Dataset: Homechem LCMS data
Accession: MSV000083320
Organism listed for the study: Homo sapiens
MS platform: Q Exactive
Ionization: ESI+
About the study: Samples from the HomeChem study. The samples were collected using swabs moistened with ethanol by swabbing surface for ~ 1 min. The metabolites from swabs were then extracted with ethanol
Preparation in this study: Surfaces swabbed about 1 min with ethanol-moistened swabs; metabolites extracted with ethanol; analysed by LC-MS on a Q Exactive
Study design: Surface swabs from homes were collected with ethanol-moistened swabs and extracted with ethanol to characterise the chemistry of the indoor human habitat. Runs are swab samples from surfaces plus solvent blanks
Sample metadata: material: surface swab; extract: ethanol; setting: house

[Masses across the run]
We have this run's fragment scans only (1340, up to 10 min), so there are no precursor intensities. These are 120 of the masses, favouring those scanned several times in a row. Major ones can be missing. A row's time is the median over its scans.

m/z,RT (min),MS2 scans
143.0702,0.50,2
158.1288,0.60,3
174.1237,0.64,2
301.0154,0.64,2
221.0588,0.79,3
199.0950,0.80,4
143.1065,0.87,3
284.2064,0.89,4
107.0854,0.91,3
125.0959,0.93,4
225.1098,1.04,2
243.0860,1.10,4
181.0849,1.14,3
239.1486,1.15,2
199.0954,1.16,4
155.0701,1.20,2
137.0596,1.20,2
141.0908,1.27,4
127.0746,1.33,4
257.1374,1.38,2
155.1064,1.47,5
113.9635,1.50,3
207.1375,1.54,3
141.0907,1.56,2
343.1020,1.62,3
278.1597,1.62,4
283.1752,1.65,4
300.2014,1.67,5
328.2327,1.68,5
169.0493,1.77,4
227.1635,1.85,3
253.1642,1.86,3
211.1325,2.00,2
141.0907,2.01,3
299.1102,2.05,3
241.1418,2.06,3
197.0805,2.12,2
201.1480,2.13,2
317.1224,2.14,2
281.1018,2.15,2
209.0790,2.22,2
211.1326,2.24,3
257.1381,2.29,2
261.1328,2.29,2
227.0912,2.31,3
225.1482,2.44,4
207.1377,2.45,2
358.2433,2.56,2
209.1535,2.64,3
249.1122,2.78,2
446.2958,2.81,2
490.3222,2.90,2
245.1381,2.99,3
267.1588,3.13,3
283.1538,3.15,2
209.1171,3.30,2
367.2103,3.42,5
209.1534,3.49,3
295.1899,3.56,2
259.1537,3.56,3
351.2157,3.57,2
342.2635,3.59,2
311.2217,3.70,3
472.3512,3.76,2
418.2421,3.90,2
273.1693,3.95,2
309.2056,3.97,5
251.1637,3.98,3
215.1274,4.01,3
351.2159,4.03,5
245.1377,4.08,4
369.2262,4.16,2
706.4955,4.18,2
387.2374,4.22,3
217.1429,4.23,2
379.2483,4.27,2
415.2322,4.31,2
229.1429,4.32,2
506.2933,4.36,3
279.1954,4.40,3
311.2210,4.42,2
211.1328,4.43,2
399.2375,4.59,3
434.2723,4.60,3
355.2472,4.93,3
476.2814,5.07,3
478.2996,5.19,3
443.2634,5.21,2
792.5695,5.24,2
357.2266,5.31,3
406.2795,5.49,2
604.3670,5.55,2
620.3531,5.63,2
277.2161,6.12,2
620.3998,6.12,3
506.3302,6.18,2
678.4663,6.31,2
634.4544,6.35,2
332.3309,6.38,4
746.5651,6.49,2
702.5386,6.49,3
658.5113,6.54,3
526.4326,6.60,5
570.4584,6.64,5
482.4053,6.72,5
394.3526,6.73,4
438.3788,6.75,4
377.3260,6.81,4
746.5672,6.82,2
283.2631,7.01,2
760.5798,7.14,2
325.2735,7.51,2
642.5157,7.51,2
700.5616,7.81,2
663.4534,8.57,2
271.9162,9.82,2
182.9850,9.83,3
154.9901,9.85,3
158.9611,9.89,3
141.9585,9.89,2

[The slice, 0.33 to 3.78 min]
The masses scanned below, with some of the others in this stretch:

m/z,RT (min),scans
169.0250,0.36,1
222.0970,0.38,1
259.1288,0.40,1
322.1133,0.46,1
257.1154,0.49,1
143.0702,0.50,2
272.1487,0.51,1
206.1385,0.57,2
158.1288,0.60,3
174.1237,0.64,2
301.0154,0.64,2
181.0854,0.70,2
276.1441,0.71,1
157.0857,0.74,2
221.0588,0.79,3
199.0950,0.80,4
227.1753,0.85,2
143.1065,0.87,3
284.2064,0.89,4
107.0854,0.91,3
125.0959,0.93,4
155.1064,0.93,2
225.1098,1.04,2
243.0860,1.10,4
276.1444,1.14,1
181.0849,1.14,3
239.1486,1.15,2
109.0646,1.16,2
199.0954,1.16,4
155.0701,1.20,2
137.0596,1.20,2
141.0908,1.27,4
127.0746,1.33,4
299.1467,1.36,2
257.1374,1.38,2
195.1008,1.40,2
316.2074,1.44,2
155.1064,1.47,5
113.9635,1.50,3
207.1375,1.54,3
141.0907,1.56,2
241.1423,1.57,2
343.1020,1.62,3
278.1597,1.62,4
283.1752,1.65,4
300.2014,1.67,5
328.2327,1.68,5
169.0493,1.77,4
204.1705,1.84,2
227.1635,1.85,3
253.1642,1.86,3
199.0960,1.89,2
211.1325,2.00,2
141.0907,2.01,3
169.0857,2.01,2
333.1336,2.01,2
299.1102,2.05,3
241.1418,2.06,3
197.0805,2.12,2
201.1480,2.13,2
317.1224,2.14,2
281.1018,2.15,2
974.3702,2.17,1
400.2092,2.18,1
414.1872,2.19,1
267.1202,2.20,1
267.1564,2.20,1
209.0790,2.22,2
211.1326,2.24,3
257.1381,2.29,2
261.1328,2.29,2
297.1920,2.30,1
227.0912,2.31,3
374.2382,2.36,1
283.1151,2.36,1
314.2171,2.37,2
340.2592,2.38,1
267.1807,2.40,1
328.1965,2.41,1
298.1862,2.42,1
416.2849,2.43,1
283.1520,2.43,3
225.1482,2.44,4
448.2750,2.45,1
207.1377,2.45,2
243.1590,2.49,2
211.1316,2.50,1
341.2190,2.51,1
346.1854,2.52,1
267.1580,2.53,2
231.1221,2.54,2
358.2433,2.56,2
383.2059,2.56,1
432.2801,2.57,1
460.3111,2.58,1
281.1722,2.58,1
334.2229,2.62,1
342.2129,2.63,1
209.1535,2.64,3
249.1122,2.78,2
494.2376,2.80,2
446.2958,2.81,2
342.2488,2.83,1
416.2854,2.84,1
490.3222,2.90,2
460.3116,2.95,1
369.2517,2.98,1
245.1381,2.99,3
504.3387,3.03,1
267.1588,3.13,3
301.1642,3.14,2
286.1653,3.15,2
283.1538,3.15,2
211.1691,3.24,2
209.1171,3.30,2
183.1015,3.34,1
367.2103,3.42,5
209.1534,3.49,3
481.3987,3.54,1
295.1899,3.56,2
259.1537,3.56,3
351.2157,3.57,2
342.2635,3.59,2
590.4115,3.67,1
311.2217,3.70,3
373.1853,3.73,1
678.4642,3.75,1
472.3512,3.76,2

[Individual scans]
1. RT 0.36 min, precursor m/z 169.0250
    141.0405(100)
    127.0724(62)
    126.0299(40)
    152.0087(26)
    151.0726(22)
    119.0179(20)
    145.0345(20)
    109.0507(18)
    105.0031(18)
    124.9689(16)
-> Unknown.

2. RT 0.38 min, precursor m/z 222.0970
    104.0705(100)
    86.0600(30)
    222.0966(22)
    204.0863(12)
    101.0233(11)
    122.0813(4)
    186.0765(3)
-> C8H16NO6+; most likely C8H15NO6 as [M+H]+. No structure assigned. (p = 0.99). Class: Carboxylic acids and derivatives.
Chance of each structure for C8H15NO6 [M+H]+: 0.12 NC(CO)(CO)COC(=O)CCC(=O)O (in silico); 0.06 4-[bis(2-hydroxyethyl)amino]oxy-4-oxobutanoic acid, O=C(O)CCC(=O)ON(CCO)CCO; 0.05 O=C(O)CCC(=O)NC(CO)(CO)CO; 0.03 NC(CCOC(=O)CCC(=O)O)C(O)O (in silico); 0.74 not listed
Fragment ions: 222.0966 precursor; 204.0863 C8H14NO5+; 122.0813 C4H12NO3+; 104.0705 C4H10NO2+; 101.0233 C4H5O3+; 86.0600 C4H8NO+

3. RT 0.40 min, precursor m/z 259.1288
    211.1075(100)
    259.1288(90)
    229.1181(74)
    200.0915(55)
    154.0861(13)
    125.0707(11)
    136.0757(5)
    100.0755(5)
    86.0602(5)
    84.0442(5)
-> Ion formula probably C11H19N2O5+. (p = 0.83).
Fragment ions: 259.1288 precursor; 229.1181 C10H17N2O4+; 211.1075 C10H15N2O3+; 200.0915 C9H14NO4+; 154.0861 C8H12NO2+; 136.0757 C8H10NO+; 125.0707 C6H9N2O+; 100.0755 C5H10NO+; 86.0602 C4H8NO+; 84.0442 C4H6NO+

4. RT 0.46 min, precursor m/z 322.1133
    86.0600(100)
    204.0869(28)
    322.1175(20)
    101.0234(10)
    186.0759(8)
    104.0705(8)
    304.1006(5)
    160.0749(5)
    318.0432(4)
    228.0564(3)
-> Formula only (level 4): ion C12H20NO9+; adduct uncertain.
Fragment ions: 204.0869 C8H14NO5+; 186.0759 C8H12NO4+; 160.0749 C10H10NO+; 104.0705 C4H10NO2+; 101.0234 C4H5O3+; 86.0600 C4H8NO+

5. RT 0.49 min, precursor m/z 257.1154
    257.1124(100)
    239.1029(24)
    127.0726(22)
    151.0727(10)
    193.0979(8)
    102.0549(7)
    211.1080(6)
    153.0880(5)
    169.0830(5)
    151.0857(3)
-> No annotation.

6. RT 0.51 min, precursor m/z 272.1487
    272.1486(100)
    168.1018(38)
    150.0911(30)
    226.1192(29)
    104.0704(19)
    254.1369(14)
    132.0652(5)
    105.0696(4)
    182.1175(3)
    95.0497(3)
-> C13H22NO5+; most likely C13H21NO5 as [M+H]+. No structure assigned. (p = 0.86).
Chance of each structure for C13H21NO5 [M+H]+: 0.40 CC1(C)CC(=O)C(C=NC(CO)(CO)CO)=C(O)C1; 0.60 not listed
Fragment ions: 272.1486 precursor; 226.1192 C12H18O4+•; 182.1175 C10H16NO2+; 168.1018 C9H14NO2+; 150.0911 C9H12NO+; 132.0652 C5H10NO3+; 105.0696 C8H9+; 104.0704 C4H10NO2+; 95.0497 C6H7O+

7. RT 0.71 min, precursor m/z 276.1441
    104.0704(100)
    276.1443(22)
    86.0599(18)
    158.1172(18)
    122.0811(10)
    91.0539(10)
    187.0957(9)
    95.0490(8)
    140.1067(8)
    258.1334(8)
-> The ion is C12H22NO6+. (p = 0.93).
Fragment ions: 276.1443 precursor; 258.1334 C12H20NO5+; 187.0957 C9H15O4+; 158.1172 C8H16NO2+; 140.1067 C8H14NO+; 122.0811 C4H12NO3+; 104.0704 C4H10NO2+; 95.0490 C6H7O+; 91.0539 C7H7+; 86.0599 C4H8NO+

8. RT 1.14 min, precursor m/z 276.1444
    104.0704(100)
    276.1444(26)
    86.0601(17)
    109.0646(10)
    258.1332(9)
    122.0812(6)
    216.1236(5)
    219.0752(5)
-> Ion formula probably C12H22NO6+. (p = 0.78).
Fragment ions: 276.1444 precursor; 258.1332 C12H20NO5+; 216.1236 C10H18NO4+; 122.0812 C4H12NO3+; 109.0646 C7H9O+; 104.0704 C4H10NO2+; 86.0601 C4H8NO+

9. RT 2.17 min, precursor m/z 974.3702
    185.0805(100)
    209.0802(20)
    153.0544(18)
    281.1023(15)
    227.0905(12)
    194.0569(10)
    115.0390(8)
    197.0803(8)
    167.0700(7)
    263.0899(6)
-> Ion formula probably C40H64NO26+. (p = 0.67).
Fragment ions: 281.1023 C14H17O6+; 227.0905 C11H15O5+; 209.0802 C11H13O4+; 197.0803 C10H13O4+; 194.0569 C10H10O4+•; 185.0805 C9H13O4+; 167.0700 C9H11O3+; 153.0544 C8H9O3+; 115.0390 C5H7O3+

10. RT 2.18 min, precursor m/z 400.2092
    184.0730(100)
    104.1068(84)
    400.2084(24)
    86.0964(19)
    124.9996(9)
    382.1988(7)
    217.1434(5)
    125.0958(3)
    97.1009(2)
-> A weak lead: LPC 8:0;O, C16H34NO8P, [M+H]+. (p = 0.62).
Fragment ions: 400.2084 precursor; 382.1988 C16H33NO7P+; 217.1434 C11H21O4+; 184.0730 C5H15NO4P+; 124.9996 C2H6O4P+; 104.1068 C5H14NO+; 86.0964 C5H12N+

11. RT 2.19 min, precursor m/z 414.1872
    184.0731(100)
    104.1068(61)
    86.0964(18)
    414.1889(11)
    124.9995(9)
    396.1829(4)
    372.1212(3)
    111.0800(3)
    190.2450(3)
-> A weak lead: LPC 8:1;O2, C16H32NO9P, [M+H]+. (p = 0.68).
Fragment ions: 414.1889 precursor; 184.0731 C5H15NO4P+; 124.9995 C2H6O4P+; 104.1068 C5H14NO+; 86.0964 C5H12N+

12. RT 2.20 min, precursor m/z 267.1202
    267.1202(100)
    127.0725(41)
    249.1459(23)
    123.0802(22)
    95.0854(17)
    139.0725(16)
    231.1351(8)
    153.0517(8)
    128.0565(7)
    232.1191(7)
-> C12H20NaO5+; most likely C12H20O5 as [M+Na]+. No structure assigned. A better scan would help confirm this. (p = 0.75).
Fragment ions: 267.1202 precursor; 153.0517 C6H10NaO3+; 139.0725 C6H12NaO2+; 127.0725 C5H12NaO2+; 123.0802 C8H11O+; 95.0854 C7H11+

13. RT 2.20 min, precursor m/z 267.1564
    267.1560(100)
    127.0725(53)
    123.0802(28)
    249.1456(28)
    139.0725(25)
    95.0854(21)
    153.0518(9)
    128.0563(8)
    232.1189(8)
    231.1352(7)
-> Ion formula probably C13H24NaO4+. This ion alone may not settle the call. (p = 0.60).
Fragment ions: 267.1560 precursor; 249.1456 C13H22NaO3+; 153.0518 C6H10NaO3+; 139.0725 C6H12NaO2+; 127.0725 C5H12NaO2+; 123.0802 C8H11O+; 95.0854 C7H11+

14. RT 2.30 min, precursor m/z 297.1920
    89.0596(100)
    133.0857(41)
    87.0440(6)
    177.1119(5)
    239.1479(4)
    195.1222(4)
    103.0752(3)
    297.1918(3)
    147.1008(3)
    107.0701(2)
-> Ion formula probably C14H25N4O3+. This ion alone may not settle the call. (p = 0.75).
Fragment ions: 297.1918 precursor; 87.0440 C4H7O2+

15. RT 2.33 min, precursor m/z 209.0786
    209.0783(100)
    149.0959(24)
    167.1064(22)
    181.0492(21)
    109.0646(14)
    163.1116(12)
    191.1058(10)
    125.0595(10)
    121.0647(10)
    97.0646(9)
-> Low-mass fragments fit 125.0595 C7H9O2+, 109.0646 C7H9O+, 97.0646 C6H9O+.

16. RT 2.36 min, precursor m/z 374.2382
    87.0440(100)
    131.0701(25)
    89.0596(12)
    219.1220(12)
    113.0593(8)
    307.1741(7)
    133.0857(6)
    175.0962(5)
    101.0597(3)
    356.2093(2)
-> Ion formula probably C15H36NO9+. (p = 0.66).
Chance of each structure for C15H32O9 [M+NH4]+: 0.41 COC(O)COCCOCCOCCOCCOCCOCCO; 0.59 not listed
Fragment ions: 307.1741 C14H27O7+; 175.0962 C8H15O4+; 133.0857 C6H13O3+; 131.0701 C6H11O3+; 113.0593 C6H9O2+; 89.0596 C4H9O2+; 87.0440 C4H7O2+

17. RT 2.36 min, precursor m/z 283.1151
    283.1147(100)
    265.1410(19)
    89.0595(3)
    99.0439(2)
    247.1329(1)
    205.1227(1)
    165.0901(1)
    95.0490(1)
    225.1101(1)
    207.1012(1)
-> The ion is C12H20NaO6+. A better scan would help confirm this.

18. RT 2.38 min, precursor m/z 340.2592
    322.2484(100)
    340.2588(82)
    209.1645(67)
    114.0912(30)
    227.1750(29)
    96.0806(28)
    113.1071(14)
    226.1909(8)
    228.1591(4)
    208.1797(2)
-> [M+H]+ of C18H33N3O3, probably O=C1CCCCCNC(=O)CCCCCNC(=O)CCCCCN1. (p = 0.75).
Chance of each structure for C18H33N3O3 [M+H]+: 0.75 O=C1CCCCCNC(=O)CCCCCNC(=O)CCCCCN1; 0.25 not listed
Fragment ions: 340.2588 precursor; 322.2484 C18H32N3O2+; 227.1750 C12H23N2O2+; 226.1909 C12H24N3O+; 209.1645 C12H21N2O+; 114.0912 C6H12NO+; 113.1071 C6H13N2+; 96.0806 C6H10N+

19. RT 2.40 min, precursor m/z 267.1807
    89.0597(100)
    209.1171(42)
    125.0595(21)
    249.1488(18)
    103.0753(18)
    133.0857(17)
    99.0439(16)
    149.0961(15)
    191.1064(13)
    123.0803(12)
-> C12H27O6+; most likely C12H26O6 as [M+H]+. No structure assigned. (p = 0.87).
Fragment ions: 149.0961 C10H13O+; 133.0857 C6H13O3+; 125.0595 C7H9O2+; 123.0803 C8H11O+; 103.0753 C5H11O2+; 99.0439 C5H7O2+; 89.0597 C4H9O2+

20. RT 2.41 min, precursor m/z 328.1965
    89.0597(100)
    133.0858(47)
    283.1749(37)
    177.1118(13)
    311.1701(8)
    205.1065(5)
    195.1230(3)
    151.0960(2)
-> [M+NH4]+ of C13H26O8, probably O=COCCOCCOCCOCCOCCOCCO. (p = 0.73). Class: Carboxylic acids and derivatives.
Chance of each structure for C13H26O8 [M+NH4]+: 0.73 O=COCCOCCOCCOCCOCCOCCO; 0.27 not listed
Fragment ions: 311.1701 C13H27O8+; 283.1749 C12H27O7+; 177.1118 C8H17O4+; 133.0858 C6H13O3+; 89.0597 C4H9O2+

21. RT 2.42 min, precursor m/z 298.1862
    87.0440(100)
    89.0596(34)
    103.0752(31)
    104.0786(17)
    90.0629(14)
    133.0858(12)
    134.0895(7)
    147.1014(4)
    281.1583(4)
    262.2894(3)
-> C12H28NO7+; most likely C12H24O7 as [M+NH4]+. No structure assigned. (p = 0.83).
Chance of each structure for C12H24O7 [M+NH4]+: 0.12 COCCOCCOCCOCCOCC(=O)OC; 0.09 COCCOCCOCCOCC(=O)OCCOC (in silico); 0.79 not listed
Fragment ions: 133.0858 C6H13O3+; 103.0752 C5H11O2+; 89.0596 C4H9O2+; 87.0440 C4H7O2+

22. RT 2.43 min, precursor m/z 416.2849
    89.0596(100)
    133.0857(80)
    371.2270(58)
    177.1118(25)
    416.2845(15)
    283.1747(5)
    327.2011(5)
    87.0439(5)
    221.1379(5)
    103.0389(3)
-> C18H42NO9+; most likely C18H38O9 as [M+NH4]+. No structure assigned. (p = 0.84).
Chance of each structure for C18H38O9 [M+NH4]+: 0.41 3,6,9,12,15,18,21,24-octaoxahexacosan-1-ol, CCOCCOCCOCCOCCOCCOCCOCCOCCO; 0.59 not listed
Fragment ions: 416.2845 precursor; 371.2270 C16H35O9+; 327.2011 C14H31O8+; 283.1747 C12H27O7+; 221.1379 C10H21O5+; 177.1118 C8H17O4+; 133.0857 C6H13O3+; 89.0596 C4H9O2+; 87.0439 C4H7O2+

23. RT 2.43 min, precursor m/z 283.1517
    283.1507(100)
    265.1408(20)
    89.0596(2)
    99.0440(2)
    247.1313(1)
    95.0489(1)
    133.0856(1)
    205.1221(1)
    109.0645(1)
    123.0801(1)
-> C13H24NaO5+; most likely C13H24O5 as [M+Na]+. No structure assigned. (p = 0.81).
Fragment ions: 283.1507 precursor; 265.1408 C13H22NaO4+; 99.0440 C5H7O2+; 95.0489 C6H7O+; 89.0596 C4H9O2+

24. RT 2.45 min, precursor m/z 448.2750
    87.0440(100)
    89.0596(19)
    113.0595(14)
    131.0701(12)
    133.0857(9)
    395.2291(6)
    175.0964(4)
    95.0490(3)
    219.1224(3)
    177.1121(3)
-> Ion formula probably C18H42NO11+. (p = 0.66).
Fragment ions: 133.0857 C6H13O3+; 131.0701 C6H11O3+; 113.0595 C6H9O2+; 89.0596 C4H9O2+; 87.0440 C4H7O2+

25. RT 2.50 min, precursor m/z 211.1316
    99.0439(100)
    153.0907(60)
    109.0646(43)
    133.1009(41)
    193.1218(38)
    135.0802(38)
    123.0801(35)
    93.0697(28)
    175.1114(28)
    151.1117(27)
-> Neutral losses: H2O to 193.1218, 2 H2O to 175.1114, C2H4O2 to 151.1117. Low-mass fragments fit 151.1117 C10H15O+, 135.0802 C9H11O+, 133.1009 C10H13+, 123.0801 C8H11O+, 109.0646 C7H9O+, 99.0439 C5H7O2+, 93.0697 C7H9+.

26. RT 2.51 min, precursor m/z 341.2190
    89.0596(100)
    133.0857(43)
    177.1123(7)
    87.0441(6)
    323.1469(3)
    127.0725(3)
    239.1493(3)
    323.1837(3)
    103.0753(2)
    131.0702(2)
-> Low-mass fragments fit 133.0857 C6H13O3+, 89.0596 C4H9O2+, 87.0441 C4H7O2+.

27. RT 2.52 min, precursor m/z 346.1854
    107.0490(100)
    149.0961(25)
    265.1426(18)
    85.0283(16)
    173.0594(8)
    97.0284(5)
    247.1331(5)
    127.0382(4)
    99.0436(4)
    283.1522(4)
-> [M+NH4]+ of C16H24O7; a weak lead is Rhododendrin, CC(CCc1ccc(O)cc1)OC1OC(CO)C(O)C(O)C1O or something close to it. (p = 0.57).
Fragment ions: 265.1426 C15H21O4+; 247.1331 C15H19O3+; 173.0594 C11H9O2+; 149.0961 C10H13O+; 127.0382 C6H7O3+; 107.0490 C7H7O+; 99.0436 C5H7O2+; 97.0284 C5H5O2+; 85.0283 C4H5O2+

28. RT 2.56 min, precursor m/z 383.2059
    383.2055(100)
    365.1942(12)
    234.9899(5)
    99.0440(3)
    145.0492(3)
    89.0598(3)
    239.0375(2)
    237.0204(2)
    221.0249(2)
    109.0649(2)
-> Neutral losses: H2O to 365.1942. Low-mass fragments fit 145.0492 C6H9O4+, 109.0649 C7H9O+, 99.0440 C5H7O2+, 89.0598 C4H9O2+.

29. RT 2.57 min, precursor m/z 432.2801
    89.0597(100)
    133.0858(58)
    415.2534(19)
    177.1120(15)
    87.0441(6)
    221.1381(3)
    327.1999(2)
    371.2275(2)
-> [M+NH4]+ of C18H38O10, probably Nonaethylene glycol, OCCOCCOCCOCCOCCOCCOCCOCCOCCO. (p = 0.88).
Chance of each structure for C18H38O10 [M+NH4]+: 0.88 Nonaethylene glycol, OCCOCCOCCOCCOCCOCCOCCOCCOCCO; 0.12 not listed
Fragment ions: 415.2534 C18H39O10+; 177.1120 C8H17O4+; 133.0858 C6H13O3+; 89.0597 C4H9O2+; 87.0441 C4H7O2+

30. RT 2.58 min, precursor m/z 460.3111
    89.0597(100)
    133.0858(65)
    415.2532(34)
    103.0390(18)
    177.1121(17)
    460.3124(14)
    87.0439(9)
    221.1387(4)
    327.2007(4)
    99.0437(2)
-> Tentatively PEG-10EO, CCOCCOCCOCCOCCOCCOCCOCCOCCOCCO (C20H42O10, [M+NH4]+). (p = 0.54). Class: Organooxygen compounds.
Chance of each structure for C20H42O10 [M+NH4]+: 0.54 PEG-10EO, CCOCCOCCOCCOCCOCCOCCOCCOCCOCCO; 0.46 not listed
Fragment ions: 460.3124 precursor; 415.2532 C18H39O10+; 221.1387 C10H21O5+; 177.1121 C8H17O4+; 133.0858 C6H13O3+; 103.0390 C4H7O3+; 89.0597 C4H9O2+; 87.0439 C4H7O2+

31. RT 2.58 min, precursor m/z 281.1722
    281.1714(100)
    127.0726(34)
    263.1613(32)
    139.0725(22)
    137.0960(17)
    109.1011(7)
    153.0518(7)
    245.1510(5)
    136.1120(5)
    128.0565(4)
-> Ion formula probably C14H26NaO4+. This spectrum alone may not be enough to confirm it. (p = 0.71).
Fragment ions: 281.1714 precursor; 263.1613 C14H24NaO3+; 153.0518 C6H10NaO3+; 139.0725 C6H12NaO2+; 137.0960 C9H13O+; 127.0726 C5H12NaO2+; 109.1011 C8H13+

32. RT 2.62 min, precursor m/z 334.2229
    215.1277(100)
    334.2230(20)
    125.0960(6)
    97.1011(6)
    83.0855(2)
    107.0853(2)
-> Tentative formulas, best first: C16H32NO6+, score 0.59. Assuming C16H32NO6+: fragment formulas: 215.1277 C11H19O4+, 125.0960 C8H13O+, 97.1011 C7H13+.

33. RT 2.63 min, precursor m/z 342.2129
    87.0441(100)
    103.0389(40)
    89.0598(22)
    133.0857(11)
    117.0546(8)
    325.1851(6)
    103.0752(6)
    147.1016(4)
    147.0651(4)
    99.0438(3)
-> C14H32NO8+; most likely C14H28O8 as [M+NH4]+. No structure assigned. (p = 0.98).
Chance of each structure for C14H28O8 [M+NH4]+: 0.19 COCCOCCOCCOCCOCCOCC(=O)OC; 0.04 formylmethyl hexaethylene glycol, O=CCOCCOCCOCCOCCOCCOCCO; 0.04 COC(=O)CCOCCOCCOCCOCCOCCO; 0.73 not listed
Fragment ions: 325.1851 C14H29O8+; 147.1016 C7H15O3+; 133.0857 C6H13O3+; 117.0546 C5H9O3+; 103.0752 C5H11O2+; 103.0389 C4H7O3+; 89.0598 C4H9O2+; 87.0441 C4H7O2+

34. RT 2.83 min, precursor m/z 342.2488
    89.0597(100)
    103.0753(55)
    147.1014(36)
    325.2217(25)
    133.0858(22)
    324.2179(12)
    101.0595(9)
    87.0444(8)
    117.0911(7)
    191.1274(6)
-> C15H36NO7+; most likely C15H32O7 as [M+NH4]+. No structure assigned. (p = 0.91). Class: Organooxygen compounds.
Fragment ions: 325.2217 C15H33O7+; 147.1014 C7H15O3+; 133.0858 C6H13O3+; 117.0911 C6H13O2+; 103.0753 C5H11O2+; 101.0595 C5H9O2+; 89.0597 C4H9O2+; 87.0444 C4H7O2+

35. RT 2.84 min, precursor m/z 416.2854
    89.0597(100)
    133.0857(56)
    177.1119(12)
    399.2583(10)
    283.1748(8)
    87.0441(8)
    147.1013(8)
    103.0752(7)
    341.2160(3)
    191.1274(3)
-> C18H42NO9+; most likely C18H38O9 as [M+NH4]+. No structure assigned. (p = 0.99).
Chance of each structure for C18H38O9 [M+NH4]+: 0.13 CC(O)COC(C)COCCOCCOCCOCCOCCOCCO (in silico); 0.05 COCCOCCOCCOCCOCCOCCOCCOCCCO; 0.05 COCCOCCOCCOCCOCCOCCOCCOCCOC; 0.03 CC(CO)OCC(C)OCCOCCOCCOCCOCCOCCO (in silico); 0.74 not listed
Fragment ions: 399.2583 C18H39O9+; 283.1748 C12H27O7+; 177.1119 C8H17O4+; 147.1013 C7H15O3+; 133.0857 C6H13O3+; 103.0752 C5H11O2+; 89.0597 C4H9O2+; 87.0441 C4H7O2+

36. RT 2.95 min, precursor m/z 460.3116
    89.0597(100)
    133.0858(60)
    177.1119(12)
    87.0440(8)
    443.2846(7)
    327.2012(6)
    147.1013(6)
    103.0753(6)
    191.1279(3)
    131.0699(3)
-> C20H46NO10+; most likely C20H42O10 as [M+NH4]+. No structure assigned. (p = 0.98). Class: Organooxygen compounds.
Fragment ions: 443.2846 C20H43O10+; 327.2012 C14H31O8+; 177.1119 C8H17O4+; 147.1013 C7H15O3+; 133.0858 C6H13O3+; 103.0753 C5H11O2+; 89.0597 C4H9O2+; 87.0440 C4H7O2+

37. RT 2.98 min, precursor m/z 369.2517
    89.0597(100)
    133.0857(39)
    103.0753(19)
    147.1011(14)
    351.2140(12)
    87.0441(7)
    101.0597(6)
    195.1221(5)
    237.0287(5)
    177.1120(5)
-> Low-mass fragments fit 147.1011 C7H15O3+, 133.0857 C6H13O3+, 103.0753 C5H11O2+, 101.0597 C5H9O2+, 89.0597 C4H9O2+, 87.0441 C4H7O2+.

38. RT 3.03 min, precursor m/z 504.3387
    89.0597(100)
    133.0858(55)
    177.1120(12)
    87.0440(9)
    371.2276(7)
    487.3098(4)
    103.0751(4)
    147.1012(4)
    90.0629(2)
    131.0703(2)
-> Tentatively CCOCCOCCOCCOCCOCCOCCOCCOCCOCCOCCO (C22H46O11, [M+NH4]+). (p = 0.63). Class: Organooxygen compounds.
Chance of each structure for C22H46O11 [M+NH4]+: 0.63 CCOCCOCCOCCOCCOCCOCCOCCOCCOCCOCCO; 0.03 OCCOCCOCCOCCOCCCCOCCOCCOCCOCCOCCO; 0.34 not listed
Fragment ions: 487.3098 C22H47O11+; 371.2276 C16H35O9+; 177.1120 C8H17O4+; 133.0858 C6H13O3+; 89.0597 C4H9O2+; 87.0440 C4H7O2+

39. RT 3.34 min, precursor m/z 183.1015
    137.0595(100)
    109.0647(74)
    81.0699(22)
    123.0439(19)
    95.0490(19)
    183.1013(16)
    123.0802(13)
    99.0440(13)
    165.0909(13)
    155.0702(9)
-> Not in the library, but it fragments like Terrein (CCCC1CC(=O)C(=O)C1=O) offset by +28.0313 = +C2H4. So [M+H]+ of C10H14O3. The formula is firmer than the structure.
Fragment ions: 183.1013 precursor; 165.0909 C10H13O2+; 155.0702 C8H11O3+; 137.0595 C8H9O2+; 123.0802 C8H11O+; 109.0647 C7H9O+; 95.0490 C6H7O+; 81.0699 C6H9+

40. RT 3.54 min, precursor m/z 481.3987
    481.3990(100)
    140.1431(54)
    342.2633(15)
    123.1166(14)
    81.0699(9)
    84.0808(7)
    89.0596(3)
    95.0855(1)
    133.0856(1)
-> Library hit: Bis(2,2,6,6-tetramethyl-4-piperidyl)sebacate; C28H52N2O4; [M+H]+; CC1(C)CC(OC(=O)CCCCCCCCC(=O)OC2CC(C)(C)NC(C)(C)C2)CC(C)(C)N1.
Fragment ions: 481.3990 precursor; 342.2633 C19H36NO4+; 140.1431 C9H18N+; 123.1166 C9H15+; 84.0808 C5H10N+ tetrahydropyridinium (piperidine type); 81.0699 C6H9+

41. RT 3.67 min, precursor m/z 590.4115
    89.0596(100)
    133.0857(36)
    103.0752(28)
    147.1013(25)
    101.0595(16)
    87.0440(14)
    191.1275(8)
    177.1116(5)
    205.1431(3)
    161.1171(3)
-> C27H60NO12+; most likely C27H56O12 as [M+NH4]+. No structure assigned. (p = 0.96).
Fragment ions: 191.1275 C9H19O4+; 177.1116 C8H17O4+; 147.1013 C7H15O3+; 133.0857 C6H13O3+; 103.0752 C5H11O2+; 101.0595 C5H9O2+; 89.0596 C4H9O2+; 87.0440 C4H7O2+

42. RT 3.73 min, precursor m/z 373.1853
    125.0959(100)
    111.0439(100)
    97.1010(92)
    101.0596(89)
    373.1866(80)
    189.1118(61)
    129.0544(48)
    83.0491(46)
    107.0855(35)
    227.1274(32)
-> The ion is C18H29O8+. This ion alone may not settle the call. (p = 0.92).
Fragment ions: 373.1866 precursor; 227.1274 C12H19O4+; 189.1118 C9H17O4+; 129.0544 C6H9O3+; 125.0959 C8H13O+; 111.0439 C6H7O2+; 107.0855 C8H11+; 101.0596 C5H9O2+; 97.1010 C7H13+; 83.0491 C5H7O+

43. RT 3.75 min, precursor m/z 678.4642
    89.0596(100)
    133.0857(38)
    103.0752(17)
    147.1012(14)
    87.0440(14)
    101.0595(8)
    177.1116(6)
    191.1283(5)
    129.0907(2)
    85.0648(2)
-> C31H68NO14+; most likely C31H64O14 as [M+NH4]+. No structure assigned. (p = 0.93). Class: Organooxygen compounds.
Fragment ions: 191.1283 C9H19O4+; 177.1116 C8H17O4+; 147.1012 C7H15O3+; 133.0857 C6H13O3+; 103.0752 C5H11O2+; 101.0595 C5H9O2+; 89.0596 C4H9O2+; 87.0440 C4H7O2+

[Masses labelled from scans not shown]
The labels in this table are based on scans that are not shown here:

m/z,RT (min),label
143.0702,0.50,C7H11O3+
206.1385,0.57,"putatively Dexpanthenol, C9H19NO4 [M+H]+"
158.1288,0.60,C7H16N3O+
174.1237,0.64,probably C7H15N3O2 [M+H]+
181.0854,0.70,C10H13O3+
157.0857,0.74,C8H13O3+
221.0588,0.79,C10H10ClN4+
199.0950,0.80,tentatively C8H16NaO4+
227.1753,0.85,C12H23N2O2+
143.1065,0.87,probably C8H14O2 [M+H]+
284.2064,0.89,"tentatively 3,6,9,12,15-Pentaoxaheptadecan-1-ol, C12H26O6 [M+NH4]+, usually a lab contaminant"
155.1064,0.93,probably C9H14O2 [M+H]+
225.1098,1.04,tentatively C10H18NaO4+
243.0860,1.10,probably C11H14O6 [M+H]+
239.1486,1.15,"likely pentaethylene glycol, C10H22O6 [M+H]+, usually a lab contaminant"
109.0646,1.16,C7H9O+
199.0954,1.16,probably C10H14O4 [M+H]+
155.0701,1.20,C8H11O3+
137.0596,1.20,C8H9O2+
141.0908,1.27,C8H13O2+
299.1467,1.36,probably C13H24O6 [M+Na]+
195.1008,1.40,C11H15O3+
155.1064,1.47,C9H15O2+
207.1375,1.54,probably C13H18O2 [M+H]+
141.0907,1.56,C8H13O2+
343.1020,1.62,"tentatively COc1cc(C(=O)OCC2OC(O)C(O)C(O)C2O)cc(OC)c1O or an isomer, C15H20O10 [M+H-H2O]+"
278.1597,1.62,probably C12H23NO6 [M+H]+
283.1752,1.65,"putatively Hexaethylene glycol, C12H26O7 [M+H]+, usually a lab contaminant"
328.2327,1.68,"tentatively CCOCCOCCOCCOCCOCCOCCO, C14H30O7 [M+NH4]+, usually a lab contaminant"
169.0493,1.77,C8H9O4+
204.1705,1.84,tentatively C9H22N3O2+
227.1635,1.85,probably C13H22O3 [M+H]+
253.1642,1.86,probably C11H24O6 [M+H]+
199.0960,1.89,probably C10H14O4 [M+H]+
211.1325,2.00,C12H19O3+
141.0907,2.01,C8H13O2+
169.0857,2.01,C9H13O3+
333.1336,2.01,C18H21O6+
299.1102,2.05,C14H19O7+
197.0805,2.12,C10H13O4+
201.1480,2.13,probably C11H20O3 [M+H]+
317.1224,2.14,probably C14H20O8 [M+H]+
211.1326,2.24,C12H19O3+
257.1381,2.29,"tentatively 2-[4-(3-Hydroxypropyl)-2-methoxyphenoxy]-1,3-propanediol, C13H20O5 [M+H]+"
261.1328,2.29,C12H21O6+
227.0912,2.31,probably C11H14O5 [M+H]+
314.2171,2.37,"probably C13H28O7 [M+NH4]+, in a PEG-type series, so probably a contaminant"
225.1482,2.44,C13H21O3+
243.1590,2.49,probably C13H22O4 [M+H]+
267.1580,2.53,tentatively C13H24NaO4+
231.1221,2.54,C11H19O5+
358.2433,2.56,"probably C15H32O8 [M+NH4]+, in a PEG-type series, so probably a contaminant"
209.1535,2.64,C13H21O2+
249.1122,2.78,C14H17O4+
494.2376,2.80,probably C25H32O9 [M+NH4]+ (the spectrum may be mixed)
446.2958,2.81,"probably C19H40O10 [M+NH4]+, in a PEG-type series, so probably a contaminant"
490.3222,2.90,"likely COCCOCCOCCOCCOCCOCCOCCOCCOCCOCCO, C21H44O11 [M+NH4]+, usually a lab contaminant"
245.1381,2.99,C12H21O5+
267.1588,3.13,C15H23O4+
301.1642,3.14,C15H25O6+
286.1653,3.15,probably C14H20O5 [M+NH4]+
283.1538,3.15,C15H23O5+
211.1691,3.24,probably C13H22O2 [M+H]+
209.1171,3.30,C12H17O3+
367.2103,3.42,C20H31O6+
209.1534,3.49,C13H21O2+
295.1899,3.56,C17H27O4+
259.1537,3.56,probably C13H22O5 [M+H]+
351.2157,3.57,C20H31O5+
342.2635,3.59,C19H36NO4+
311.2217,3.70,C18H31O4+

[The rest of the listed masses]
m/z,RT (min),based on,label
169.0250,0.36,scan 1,unlabelled
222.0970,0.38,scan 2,probably C8H15NO6 [M+H]+
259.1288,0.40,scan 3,tentatively C11H19N2O5+
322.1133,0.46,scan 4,C12H20NO9+
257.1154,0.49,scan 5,unlabelled
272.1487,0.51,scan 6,probably C13H21NO5 [M+H]+
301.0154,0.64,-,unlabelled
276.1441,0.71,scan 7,C12H22NO6+
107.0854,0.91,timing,probably [M+H-2H2O]+ of the molecule that gives 143.1065 (C8H14O2)
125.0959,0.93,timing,probably [M+H-H2O]+ of the molecule that gives 143.1065 (C8H14O2)
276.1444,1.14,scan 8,tentatively C12H22NO6+
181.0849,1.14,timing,probably [M+H-H2O]+ of the molecule that gives 199.0954 (C10H14O4)
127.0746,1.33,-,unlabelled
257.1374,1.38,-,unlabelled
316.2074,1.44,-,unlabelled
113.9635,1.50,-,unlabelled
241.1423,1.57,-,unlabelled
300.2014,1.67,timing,"probably [M+NH4]+ of the molecule that gives 283.1752 (putatively Hexaethylene glycol), usually a lab contaminant"
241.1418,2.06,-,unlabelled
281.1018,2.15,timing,probably [M+H-2H2O]+ of the molecule that gives 317.1224 (C14H20O8)
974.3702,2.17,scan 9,tentatively C40H64NO26+
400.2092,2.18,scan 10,"tentatively LPC 8:0;O, C16H34NO8P [M+H]+"
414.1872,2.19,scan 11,"tentatively LPC 8:1;O2, C16H32NO9P [M+H]+"
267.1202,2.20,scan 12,probably C12H20O5 [M+Na]+
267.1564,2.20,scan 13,tentatively C13H24NaO4+
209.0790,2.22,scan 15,unlabelled
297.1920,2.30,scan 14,tentatively C14H25N4O3+
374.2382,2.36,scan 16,tentatively C15H36NO9+
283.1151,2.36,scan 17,probably C12H20NaO6+
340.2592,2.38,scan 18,"likely O=C1CCCCCNC(=O)CCCCCNC(=O)CCCCCN1, C18H33N3O3 [M+H]+, usually a lab contaminant"
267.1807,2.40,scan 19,probably C12H26O6 [M+H]+
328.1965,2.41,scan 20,"likely O=COCCOCCOCCOCCOCCOCCO, C13H26O8 [M+NH4]+, usually a lab contaminant"
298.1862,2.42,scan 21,probably C12H24O7 [M+NH4]+
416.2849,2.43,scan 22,"probably C18H38O9 [M+NH4]+, in a PEG-type series, so probably a contaminant"
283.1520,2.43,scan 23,probably C13H24O5 [M+Na]+
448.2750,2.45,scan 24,tentatively C18H42NO11+
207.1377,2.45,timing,probably [M+H-2H2O]+ of the molecule that gives 243.1590 (C13H22O4)
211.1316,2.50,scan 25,unlabelled
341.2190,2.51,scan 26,unlabelled
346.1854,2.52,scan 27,"tentatively Rhododendrin or an isomer, C16H24O7 [M+NH4]+"
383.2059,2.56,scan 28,unlabelled
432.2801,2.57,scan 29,"likely Nonaethylene glycol, C18H38O10 [M+NH4]+, usually a lab contaminant"
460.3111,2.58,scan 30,"tentatively PEG-10EO, C20H42O10 [M+NH4]+, usually a lab contaminant"
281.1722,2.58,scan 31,tentatively C14H26NaO4+
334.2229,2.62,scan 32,unlabelled
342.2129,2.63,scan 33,probably C14H28O8 [M+NH4]+
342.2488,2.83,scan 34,"probably C15H32O7 [M+NH4]+, in a PEG-type series, so probably a contaminant"
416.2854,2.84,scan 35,"probably C18H38O9 [M+NH4]+, in a PEG-type series, so probably a contaminant"
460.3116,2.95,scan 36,"probably C20H42O10 [M+NH4]+, in a PEG-type series, so probably a contaminant"
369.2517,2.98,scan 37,unlabelled
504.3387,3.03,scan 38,"tentatively CCOCCOCCOCCOCCOCCOCCOCCOCCOCCOCCO, C22H46O11 [M+NH4]+, usually a lab contaminant"
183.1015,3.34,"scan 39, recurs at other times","probably C10H14O3 [M+H]+ (perhaps background, or a peak's tail)"
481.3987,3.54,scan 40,"putatively Bis(2,2,6,6-tetramethyl-4-piperidyl)sebacate, C28H52N2O4 [M+H]+, usually a lab contaminant"
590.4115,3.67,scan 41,"probably C27H56O12 [M+NH4]+, in a PEG-type series, so probably a contaminant"
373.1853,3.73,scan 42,probably C18H29O8+
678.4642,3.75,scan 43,"probably C31H64O14 [M+NH4]+, in a PEG-type series, so probably a contaminant"
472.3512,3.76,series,"probably a PEG-type polymer or detergent, one of a series with steps of C2H4O"

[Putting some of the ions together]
- At 0.87 min, 3 masses probably come from one molecule, C8H14O2: 143.1065 [M+H]+, 125.0959 [M+H-H2O]+ and 107.0854 [M+H-2H2O]+.
- At 1.16 min, 2 masses probably come from one molecule, C10H14O4: 199.0954 [M+H]+ and 181.0849 [M+H-H2O]+.
- At 1.65 min, 2 masses probably come from one molecule, putatively Hexaethylene glycol (C12H26O7), usually a lab contaminant: 283.1752 [M+H]+ and 300.2014 [M+NH4]+.
- At 2.14 min, 2 masses probably come from one molecule, C14H20O8: 317.1224 [M+H]+ and 281.1018 [M+H-2H2O]+.
- At 2.49 min, 2 masses probably come from one molecule, C13H22O4: 243.1590 [M+H]+ and 207.1377 [M+H-2H2O]+.